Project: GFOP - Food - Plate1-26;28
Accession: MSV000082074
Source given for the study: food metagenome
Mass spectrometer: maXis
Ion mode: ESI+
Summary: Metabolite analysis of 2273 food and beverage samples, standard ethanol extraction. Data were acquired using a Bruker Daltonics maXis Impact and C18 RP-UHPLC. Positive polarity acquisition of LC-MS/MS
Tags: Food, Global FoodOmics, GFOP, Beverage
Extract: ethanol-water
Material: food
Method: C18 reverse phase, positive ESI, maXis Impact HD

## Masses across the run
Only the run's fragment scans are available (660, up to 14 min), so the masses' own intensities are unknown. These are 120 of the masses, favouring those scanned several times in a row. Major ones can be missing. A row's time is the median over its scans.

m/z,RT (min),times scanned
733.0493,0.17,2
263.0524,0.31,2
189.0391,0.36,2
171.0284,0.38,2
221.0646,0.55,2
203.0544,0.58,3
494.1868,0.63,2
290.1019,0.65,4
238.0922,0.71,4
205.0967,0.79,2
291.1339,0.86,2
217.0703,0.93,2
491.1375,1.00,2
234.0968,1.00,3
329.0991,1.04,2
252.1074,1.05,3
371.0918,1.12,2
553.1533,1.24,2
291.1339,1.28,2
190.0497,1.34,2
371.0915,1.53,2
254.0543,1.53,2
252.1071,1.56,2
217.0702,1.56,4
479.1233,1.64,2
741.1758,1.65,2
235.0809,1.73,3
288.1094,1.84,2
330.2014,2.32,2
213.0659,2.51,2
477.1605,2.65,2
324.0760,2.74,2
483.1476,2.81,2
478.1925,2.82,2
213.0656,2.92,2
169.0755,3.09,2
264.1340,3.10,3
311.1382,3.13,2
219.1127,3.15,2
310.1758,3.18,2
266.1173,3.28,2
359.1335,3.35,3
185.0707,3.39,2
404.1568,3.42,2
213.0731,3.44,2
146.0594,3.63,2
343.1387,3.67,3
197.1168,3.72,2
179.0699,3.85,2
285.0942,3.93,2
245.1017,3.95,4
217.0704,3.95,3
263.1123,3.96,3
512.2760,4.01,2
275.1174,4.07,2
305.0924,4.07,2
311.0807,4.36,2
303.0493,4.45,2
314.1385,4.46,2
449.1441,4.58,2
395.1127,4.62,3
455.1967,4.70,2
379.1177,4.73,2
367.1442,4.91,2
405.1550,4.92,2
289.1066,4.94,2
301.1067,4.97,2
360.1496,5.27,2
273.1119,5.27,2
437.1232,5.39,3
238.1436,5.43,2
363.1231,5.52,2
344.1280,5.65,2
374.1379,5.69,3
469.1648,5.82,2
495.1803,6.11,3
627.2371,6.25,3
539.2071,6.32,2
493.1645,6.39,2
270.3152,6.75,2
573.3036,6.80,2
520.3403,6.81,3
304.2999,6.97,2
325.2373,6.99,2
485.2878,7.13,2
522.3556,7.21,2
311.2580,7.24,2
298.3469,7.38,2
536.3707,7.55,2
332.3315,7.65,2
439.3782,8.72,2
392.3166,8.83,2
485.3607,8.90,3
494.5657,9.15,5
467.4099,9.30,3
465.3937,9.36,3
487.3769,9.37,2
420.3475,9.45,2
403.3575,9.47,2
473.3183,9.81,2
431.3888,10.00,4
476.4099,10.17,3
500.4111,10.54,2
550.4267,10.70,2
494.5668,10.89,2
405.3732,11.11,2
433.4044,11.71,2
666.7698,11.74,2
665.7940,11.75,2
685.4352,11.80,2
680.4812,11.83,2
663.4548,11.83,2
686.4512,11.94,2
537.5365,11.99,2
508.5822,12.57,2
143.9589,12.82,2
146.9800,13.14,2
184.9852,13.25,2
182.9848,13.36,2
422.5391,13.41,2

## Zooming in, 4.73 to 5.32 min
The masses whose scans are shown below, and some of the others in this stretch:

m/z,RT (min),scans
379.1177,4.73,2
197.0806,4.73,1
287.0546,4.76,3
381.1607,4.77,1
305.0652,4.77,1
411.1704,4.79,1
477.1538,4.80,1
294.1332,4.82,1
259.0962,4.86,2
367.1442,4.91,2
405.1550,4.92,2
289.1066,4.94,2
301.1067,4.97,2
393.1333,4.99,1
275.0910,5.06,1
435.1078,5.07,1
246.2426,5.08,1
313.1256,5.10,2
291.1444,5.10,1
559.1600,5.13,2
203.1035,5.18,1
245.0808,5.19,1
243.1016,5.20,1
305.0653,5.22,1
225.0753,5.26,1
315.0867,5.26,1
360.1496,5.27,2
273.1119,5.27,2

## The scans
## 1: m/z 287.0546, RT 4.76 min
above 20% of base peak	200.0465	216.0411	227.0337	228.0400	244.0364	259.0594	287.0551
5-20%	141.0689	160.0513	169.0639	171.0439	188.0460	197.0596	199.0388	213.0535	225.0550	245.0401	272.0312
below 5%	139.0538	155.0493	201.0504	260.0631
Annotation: The ion is C15H11O6+. Confidence 1.00.
Fragment ions:
  287.0551: C15H11O6+ (precursor)
  259.0594: C14H11O5+ (CO lost)
  244.0364: C13H8O5+•
  228.0400: C13H8O4+•
  227.0337: C13H7O4+ (C2H4O2 lost)
  216.0411: C12H8O4+•
  213.0535: C13H9O3+ (C2H2O3 lost)
  200.0465: C12H8O3+•
  199.0388: C12H7O3+ (C3H4O3 lost)
  197.0596: C13H9O2+ (C2H2O4 lost)
  188.0460: C11H8O3+•
  171.0439: C11H7O2+
  169.0639: C12H9O+
  155.0493: C11H7O+
  141.0689: C11H9+
  139.0538: C11H7+

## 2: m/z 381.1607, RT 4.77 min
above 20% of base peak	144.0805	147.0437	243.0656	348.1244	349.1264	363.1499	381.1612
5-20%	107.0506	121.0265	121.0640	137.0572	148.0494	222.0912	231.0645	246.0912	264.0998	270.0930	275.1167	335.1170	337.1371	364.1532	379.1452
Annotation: Tentative composition C22H22FN2O3+. Confidence 0.59.
Fragment ions:
  381.1612: C22H22FN2O3+ (precursor)
  363.1499: C22H20FN2O2+ (H2O lost)
  348.1244: C21H17FN2O2+•
  335.1170: C20H16FN2O2+ (C2H6O lost)
  275.1167: C18H15N2O+
  147.0437: C9H7O2+
  121.0640: C8H9O+
  107.0506: C4H8FO2+

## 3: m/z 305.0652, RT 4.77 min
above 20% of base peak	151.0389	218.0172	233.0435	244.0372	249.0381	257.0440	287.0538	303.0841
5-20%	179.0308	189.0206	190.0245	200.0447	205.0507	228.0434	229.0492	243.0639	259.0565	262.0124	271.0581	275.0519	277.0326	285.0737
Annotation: The ion is C15H13O7+. Confidence 0.99.
Fragment ions:
  287.0538: C15H11O6+ (H2O lost)
  277.0326: C13H9O7+ (C2H4 lost)
  257.0440: C14H9O5+ (CH4O2 lost)
  249.0381: C12H9O6+ (C3H4O lost)
  243.0639: C14H11O4+ (CH2O3 lost)
  233.0435: C12H9O5+ (C3H4O2 lost)
  229.0492: C13H9O4+ (C2H4O3 lost)
  190.0245: C10H6O4+•
  151.0389: C8H7O3+

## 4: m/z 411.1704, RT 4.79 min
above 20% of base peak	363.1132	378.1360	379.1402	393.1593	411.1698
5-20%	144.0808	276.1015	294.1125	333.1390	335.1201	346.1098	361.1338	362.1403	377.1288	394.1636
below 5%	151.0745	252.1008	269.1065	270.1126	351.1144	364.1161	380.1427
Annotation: Likely formula C26H22N2O3 ([M+H]+, ion C26H23N2O3+). Confidence 0.80.
Fragment ions:
  411.1698: C26H23N2O3+ (precursor)
  393.1593: C26H21N2O2+ (H2O lost)
  378.1360: C25H18N2O2+•
  377.1288: C25H17N2O2+
  363.1132: C24H15N2O2+
  362.1403: C25H18N2O+•
  361.1338: C25H17N2O+
  333.1390: C24H17N2+ (C2H6O3 lost)
  294.1125: C18H16NO3+
  276.1015: C18H14NO2+
  270.1126: C16H16NO3+
  269.1065: C19H13N2+
  252.1008: C16H14NO2+
  151.0745: C9H11O2+
  144.0808: C10H10N+

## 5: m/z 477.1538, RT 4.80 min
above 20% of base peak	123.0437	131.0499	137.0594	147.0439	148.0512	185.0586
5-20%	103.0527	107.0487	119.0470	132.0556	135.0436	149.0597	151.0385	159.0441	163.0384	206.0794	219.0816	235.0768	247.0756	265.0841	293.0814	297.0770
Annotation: The ion is C27H25O8+. Confidence 0.94.
Fragment ions:
  265.0841: C17H13O3+
  247.0756: C17H11O2+
  185.0586: C12H9O2+
  163.0384: C9H7O3+
  159.0441: C10H7O2+
  151.0385: C8H7O3+
  149.0597: C9H9O2+
  148.0512: C9H8O2+•
  147.0439: C9H7O2+
  137.0594: C8H9O2+
  135.0436: C8H7O2+
  132.0556: C9H8O+•
  123.0437: C7H7O2+
  107.0487: C7H7O+

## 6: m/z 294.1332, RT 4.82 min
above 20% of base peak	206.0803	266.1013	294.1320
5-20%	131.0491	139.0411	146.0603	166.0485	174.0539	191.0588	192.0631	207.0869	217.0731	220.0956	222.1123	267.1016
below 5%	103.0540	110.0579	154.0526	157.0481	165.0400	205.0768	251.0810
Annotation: Likely formula C15H19NO5 ([M+H]+, ion C15H20NO5+). Confidence 0.80.
Fragment ions:
  294.1320: C15H20NO5+ (precursor)
  266.1013: C13H16NO5+ (C2H4 lost)
  222.1123: C12H16NO3+ (C3H4O2 lost)
  220.0956: C12H14NO3+ (C3H6O2 lost)
  206.0803: C11H12NO3+ (C4H8O2 lost)
  174.0539: C10H8NO2+
  166.0485: C8H8NO3+
  157.0481: C7H9O4+
  146.0603: C9H8NO+
  131.0491: C9H7O+
  103.0540: C8H7+

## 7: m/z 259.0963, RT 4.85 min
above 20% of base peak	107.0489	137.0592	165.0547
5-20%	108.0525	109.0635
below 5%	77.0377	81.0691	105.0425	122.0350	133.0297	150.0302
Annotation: Likely formula C15H14O4 ([M+H]+, ion C15H15O4+). Confidence 0.82.
Fragment ions:
  165.0547: C9H9O3+ (C6H6O lost)
  137.0592: C8H9O2+
  109.0635: C7H9O+
  107.0489: C7H7O+

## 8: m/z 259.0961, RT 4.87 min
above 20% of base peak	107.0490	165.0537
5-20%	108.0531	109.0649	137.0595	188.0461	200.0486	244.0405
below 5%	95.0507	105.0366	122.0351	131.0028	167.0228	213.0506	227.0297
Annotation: Likely formula C15H14O4 ([M+H]+, ion C15H15O4+). Confidence 0.80.
Fragment ions:
  165.0537: C9H9O3+ (C6H6O lost)
  137.0595: C8H9O2+
  109.0649: C7H9O+
  107.0490: C7H7O+

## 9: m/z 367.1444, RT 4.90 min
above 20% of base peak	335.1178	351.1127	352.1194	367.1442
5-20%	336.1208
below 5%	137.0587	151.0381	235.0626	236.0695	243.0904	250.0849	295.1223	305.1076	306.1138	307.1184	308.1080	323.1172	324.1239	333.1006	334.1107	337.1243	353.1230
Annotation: Likely formula C24H18N2O2 ([M+H]+, ion C24H19N2O2+). Confidence 0.85.
Fragment ions:
  367.1442: C24H19N2O2+ (precursor)
  352.1194: C23H16N2O2+•
  351.1127: C23H15N2O2+ (CH4 lost)
  335.1178: C23H15N2O+ (CH4O lost)
  323.1172: C22H15N2O+ (C2H4O lost)
  305.1076: C22H13N2+ (C2H6O2 lost)
  250.0849: C16H12NO2+
  243.0904: C17H11N2+
  235.0626: C15H9NO2+•

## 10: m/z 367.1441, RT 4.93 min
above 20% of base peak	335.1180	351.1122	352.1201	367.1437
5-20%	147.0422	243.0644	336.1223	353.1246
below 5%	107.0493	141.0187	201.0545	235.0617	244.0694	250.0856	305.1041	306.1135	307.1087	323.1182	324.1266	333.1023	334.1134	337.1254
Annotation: Likely formula C24H18N2O2 ([M+H]+, ion C24H19N2O2+). Confidence 0.84.
Fragment ions:
  367.1437: C24H19N2O2+ (precursor)
  352.1201: C23H16N2O2+•
  351.1122: C23H15N2O2+ (CH4 lost)
  335.1180: C23H15N2O+ (CH4O lost)
  333.1023: C23H13N2O+
  323.1182: C22H15N2O+ (C2H4O lost)
  250.0856: C16H12NO2+
  107.0493: C7H7O+

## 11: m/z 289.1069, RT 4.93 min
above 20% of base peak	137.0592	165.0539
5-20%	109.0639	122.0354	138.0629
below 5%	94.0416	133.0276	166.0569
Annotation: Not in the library, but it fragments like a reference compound (COc1cc(O)cc(CCc2ccc(O)c(OC)c2)c1) offset by +13.9793 = +O -H2. Ion C16H17O5+, neutral C16H16O5. Suggests CH2 oxidized to a carbonyl. The link is tentative.
Fragment ions:
  165.0539: C9H9O3+
  137.0592: C8H9O2+
  133.0276: C8H5O2+
  122.0354: C7H6O2+•
  109.0639: C7H9O+

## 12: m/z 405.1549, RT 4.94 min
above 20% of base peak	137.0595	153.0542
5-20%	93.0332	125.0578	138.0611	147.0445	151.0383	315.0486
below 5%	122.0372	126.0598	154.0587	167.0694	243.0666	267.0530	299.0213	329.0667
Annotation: Low-mass fragments fit 153.0542 C8H9O3+, 93.0332 C6H5O+.

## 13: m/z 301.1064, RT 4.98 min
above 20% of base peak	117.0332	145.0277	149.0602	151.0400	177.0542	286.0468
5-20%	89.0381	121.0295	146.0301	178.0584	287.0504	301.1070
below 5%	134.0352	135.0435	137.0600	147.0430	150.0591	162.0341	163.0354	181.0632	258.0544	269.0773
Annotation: [M+H]+ of C17H16O5; a weak lead is 1,3-bis(4-hydroxy-3-methoxyphenyl)prop-2-en-1-one, COc1cc(C=CC(=O)c2ccc(O)c(OC)c2)ccc1O or something close to it. Confidence 0.52.
Fragment ions:
  301.1070: C17H17O5+ (precursor)
  177.0542: C10H9O3+
  149.0602: C9H9O2+
  145.0277: C9H5O2+
  135.0435: C8H7O2+
  117.0332: C8H5O+
  89.0381: C7H5+
Chance of each structure for C17H16O5 [M+H]+:
  0.39 1,3-bis(4-hydroxy-3-methoxyphenyl)prop-2-en-1-one, COc1cc(C=CC(=O)c2ccc(O)c(OC)c2)ccc1O
  0.61 other

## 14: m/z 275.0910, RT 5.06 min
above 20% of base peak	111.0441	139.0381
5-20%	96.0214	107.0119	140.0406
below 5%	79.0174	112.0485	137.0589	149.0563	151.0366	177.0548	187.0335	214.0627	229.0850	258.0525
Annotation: Likely formula C15H14O5 ([M+H]+, ion C15H15O5+). Confidence 0.86.
Fragment ions:
  139.0381: C7H7O3+
  111.0441: C6H7O2+
Chance of each structure for C15H14O5 [M+H]+:
  0.19 Afzelechin, Oc1ccc(C2Oc3cc(O)cc(O)c3CC2O)cc1
  0.81 other

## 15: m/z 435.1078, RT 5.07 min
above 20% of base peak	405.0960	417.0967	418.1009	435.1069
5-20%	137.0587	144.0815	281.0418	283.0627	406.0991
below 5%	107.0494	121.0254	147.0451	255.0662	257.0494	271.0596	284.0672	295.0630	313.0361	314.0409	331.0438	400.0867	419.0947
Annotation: Neutral losses: H2O to 417.0967, CH2O to 405.0960.

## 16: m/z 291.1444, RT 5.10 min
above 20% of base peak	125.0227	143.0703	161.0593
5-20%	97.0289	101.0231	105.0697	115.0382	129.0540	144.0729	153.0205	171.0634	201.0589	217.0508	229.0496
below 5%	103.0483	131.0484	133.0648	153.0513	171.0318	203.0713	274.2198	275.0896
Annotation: Candidate ion formulas, none certain: C14H19N4O3+, score 0.15. Low-mass fragments fit 143.0703 C7H11O3+, 129.0540 C6H9O3+, 115.0382 C5H7O3+, 101.0231 C4H5O3+, 97.0289 C5H5O2+.

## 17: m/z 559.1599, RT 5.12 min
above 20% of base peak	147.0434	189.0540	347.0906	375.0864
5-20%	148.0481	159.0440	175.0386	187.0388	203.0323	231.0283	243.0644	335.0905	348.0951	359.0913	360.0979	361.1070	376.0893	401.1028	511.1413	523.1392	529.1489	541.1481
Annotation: Tentative composition C31H27O10+. Confidence 0.69.
Fragment ions:
  541.1481: C31H25O9+ (H2O lost)
  529.1489: C30H25O9+ (CH2O lost)
  523.1392: C31H23O8+ (2 H2O lost)
  375.0864: C22H15O6+
  361.1070: C22H17O5+
  359.0913: C22H15O5+
  347.0906: C21H15O5+
  335.0905: C20H15O5+
  243.0644: C14H11O4+
  231.0283: C12H7O5+
  203.0323: C11H7O4+
  189.0540: C11H9O3+
  187.0388: C11H7O3+
  175.0386: C10H7O3+
  159.0440: C10H7O2+
  147.0434: C9H7O2+

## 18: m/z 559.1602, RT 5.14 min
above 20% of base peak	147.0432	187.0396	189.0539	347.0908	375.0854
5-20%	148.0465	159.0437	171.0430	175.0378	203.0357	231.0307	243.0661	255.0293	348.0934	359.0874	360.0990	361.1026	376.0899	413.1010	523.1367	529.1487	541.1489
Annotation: Tentative composition C31H27O10+. Confidence 0.69.
Fragment ions:
  541.1489: C31H25O9+ (H2O lost)
  529.1487: C30H25O9+ (CH2O lost)
  523.1367: C31H23O8+ (2 H2O lost)
  413.1010: C25H17O6+
  375.0854: C22H15O6+
  360.0990: C22H16O5+•
  347.0908: C21H15O5+
  189.0539: C11H9O3+
  175.0378: C10H7O3+
  171.0430: C11H7O2+
  159.0437: C10H7O2+
  147.0432: C9H7O2+

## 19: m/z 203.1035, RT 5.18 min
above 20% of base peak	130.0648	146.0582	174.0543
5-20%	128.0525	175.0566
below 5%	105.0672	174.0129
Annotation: Tentative composition C11H16NaO2+. This ion alone may not settle the call. Much of the strong signal is not assigned to this ion.

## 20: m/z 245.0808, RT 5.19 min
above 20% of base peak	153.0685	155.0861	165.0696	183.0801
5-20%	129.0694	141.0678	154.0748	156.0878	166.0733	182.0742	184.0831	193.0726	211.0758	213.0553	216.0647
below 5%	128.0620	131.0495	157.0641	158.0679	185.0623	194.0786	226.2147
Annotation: Likely formula C14H12O4 ([M+H]+, ion C14H13O4+). Confidence 0.82.
Fragment ions:
  183.0801: C13H11O+ (CH2O3 lost)
  165.0696: C13H9+ (CH4O4 lost)
  157.0641: C11H9O+ (C3H4O3 lost)
  153.0685: C12H9+ (C2H4O4 lost)
  129.0694: C10H9+

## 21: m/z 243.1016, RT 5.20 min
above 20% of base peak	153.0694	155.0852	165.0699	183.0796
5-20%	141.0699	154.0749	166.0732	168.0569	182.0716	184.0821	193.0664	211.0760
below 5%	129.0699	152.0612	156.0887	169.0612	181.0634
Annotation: The ion is C15H15O3+. Confidence 1.00.
Fragment ions:
  183.0796: C13H11O+ (C2H4O2 lost)
  165.0699: C13H9+ (C2H6O3 lost)
  155.0852: C12H11+ (C3H4O3 lost)
  153.0694: C12H9+ (C3H6O3 lost)
  141.0699: C11H9+

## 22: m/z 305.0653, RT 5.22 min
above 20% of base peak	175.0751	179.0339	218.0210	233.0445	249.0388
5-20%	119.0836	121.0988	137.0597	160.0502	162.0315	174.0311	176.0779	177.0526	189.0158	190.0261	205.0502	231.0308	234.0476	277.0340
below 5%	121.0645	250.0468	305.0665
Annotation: Tentative composition C15H13O7+. Confidence 0.88.
Fragment ions:
  305.0665: C15H13O7+ (precursor)
  277.0340: C13H9O7+ (C2H4 lost)
  249.0388: C12H9O6+ (C3H4O lost)
  233.0445: C12H9O5+ (C3H4O2 lost)
  218.0210: C11H6O5+•
  190.0261: C10H6O4+•
  179.0339: C9H7O4+
  175.0751: C11H11O2+
  162.0315: C9H6O3+•
  137.0597: C8H9O2+

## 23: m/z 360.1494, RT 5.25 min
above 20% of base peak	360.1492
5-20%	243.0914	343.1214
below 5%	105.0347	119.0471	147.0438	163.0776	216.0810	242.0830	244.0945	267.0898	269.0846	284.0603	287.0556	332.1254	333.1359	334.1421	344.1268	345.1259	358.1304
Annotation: Neutral losses: NH3 to 343.1214, C3H9NO2 to 269.0846.

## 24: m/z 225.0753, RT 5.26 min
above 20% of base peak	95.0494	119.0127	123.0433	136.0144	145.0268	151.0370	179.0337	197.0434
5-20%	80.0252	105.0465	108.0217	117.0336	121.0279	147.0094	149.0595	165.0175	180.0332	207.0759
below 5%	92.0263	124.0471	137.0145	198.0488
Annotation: Likely formula C11H12O5 ([M+H]+, ion C11H13O5+). Confidence 0.83.
Fragment ions:
  197.0434: C9H9O5+ (C2H4 lost)
  179.0337: C9H7O4+ (C2H6O lost)
  165.0175: C8H5O4+ (C3H8O lost)
  149.0595: C9H9O2+ (C2H4O3 lost)
  136.0144: C7H4O3+•
  123.0433: C7H7O2+
  121.0279: C7H5O2+
  117.0336: C8H5O+
  95.0494: C6H7O+

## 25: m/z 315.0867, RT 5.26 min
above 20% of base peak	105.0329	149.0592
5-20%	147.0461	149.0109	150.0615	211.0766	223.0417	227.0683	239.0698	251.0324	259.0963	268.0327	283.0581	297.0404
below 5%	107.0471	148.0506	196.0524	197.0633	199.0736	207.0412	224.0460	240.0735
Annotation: The ion is C17H15O6+. Confidence 0.96.
Fragment ions:
  283.0581: C16H11O5+ (CH4O lost)
  259.0963: C15H15O4+ (C2O2 lost)
  239.0698: C15H11O3+ (C2H4O3 lost)
  149.0592: C9H9O2+
  105.0329: C7H5O+

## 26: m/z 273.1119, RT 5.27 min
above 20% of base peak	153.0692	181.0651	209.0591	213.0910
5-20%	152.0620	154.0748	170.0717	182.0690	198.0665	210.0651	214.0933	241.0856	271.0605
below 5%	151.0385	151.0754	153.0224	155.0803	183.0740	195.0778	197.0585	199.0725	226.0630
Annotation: Likely formula C16H16O4 ([M+H]+, ion C16H17O4+). Confidence 0.97.
Fragment ions:
  241.0856: C15H13O3+ (CH4O lost)
  213.0910: C14H13O2+ (C2H4O2 lost)
  209.0591: C14H9O2+
  198.0665: C13H10O2+•
  197.0585: C13H9O2+ (C3H8O2 lost)
  181.0651: C13H9O+ (C3H8O3 lost)
  153.0692: C12H9+
  152.0620: C12H8+•
Chance of each structure for C16H16O4 [M+H]+:
  0.10 COc1ccc(C=Cc2ccc(OC)c(O)c2)cc1O
  0.08 3,3'-dimethoxystilbene-4,4'-diol, COc1cc(C=Cc2ccc(O)c(OC)c2)ccc1O
  0.03 COc1ccc(C=Cc2ccc(O)c(OC)c2)cc1O (in silico)
  0.79 other

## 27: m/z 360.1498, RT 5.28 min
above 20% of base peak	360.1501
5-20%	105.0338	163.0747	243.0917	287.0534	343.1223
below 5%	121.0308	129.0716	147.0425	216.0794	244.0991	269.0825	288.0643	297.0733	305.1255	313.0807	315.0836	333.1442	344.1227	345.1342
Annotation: Tentative composition C25H18N3+.

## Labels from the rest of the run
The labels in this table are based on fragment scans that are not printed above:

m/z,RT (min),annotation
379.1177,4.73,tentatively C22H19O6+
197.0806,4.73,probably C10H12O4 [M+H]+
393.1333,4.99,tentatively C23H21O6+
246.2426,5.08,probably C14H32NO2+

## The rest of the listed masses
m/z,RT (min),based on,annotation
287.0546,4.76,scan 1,C15H11O6+
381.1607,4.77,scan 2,tentatively C22H22FN2O3+
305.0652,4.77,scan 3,C15H13O7+
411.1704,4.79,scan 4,probably C26H22N2O3 [M+H]+
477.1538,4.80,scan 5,C27H25O8+
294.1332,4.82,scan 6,probably C15H19NO5 [M+H]+
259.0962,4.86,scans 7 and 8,probably C15H14O4 [M+H]+
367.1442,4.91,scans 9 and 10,probably C24H18N2O2 [M+H]+
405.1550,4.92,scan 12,unknown
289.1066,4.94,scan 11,C16H17O5+
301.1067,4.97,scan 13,"tentatively 1,3-bis(4-hydroxy-3-methoxyphenyl)prop-2-en-1-one or an isomer, C17H16O5 [M+H]+"
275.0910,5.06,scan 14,probably C15H14O5 [M+H]+
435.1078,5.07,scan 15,unknown
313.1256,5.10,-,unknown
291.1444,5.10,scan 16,unknown
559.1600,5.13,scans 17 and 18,tentatively C31H27O10+
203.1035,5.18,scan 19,tentatively C11H16NaO2+ (the spectrum may be mixed)
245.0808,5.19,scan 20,probably C14H12O4 [M+H]+
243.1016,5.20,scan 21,C15H15O3+
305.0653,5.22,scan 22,tentatively C15H13O7+
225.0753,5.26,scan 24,probably C11H12O5 [M+H]+
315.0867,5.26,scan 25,C17H15O6+
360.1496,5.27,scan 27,tentatively C25H18N3+
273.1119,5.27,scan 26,probably C16H16O4 [M+H]+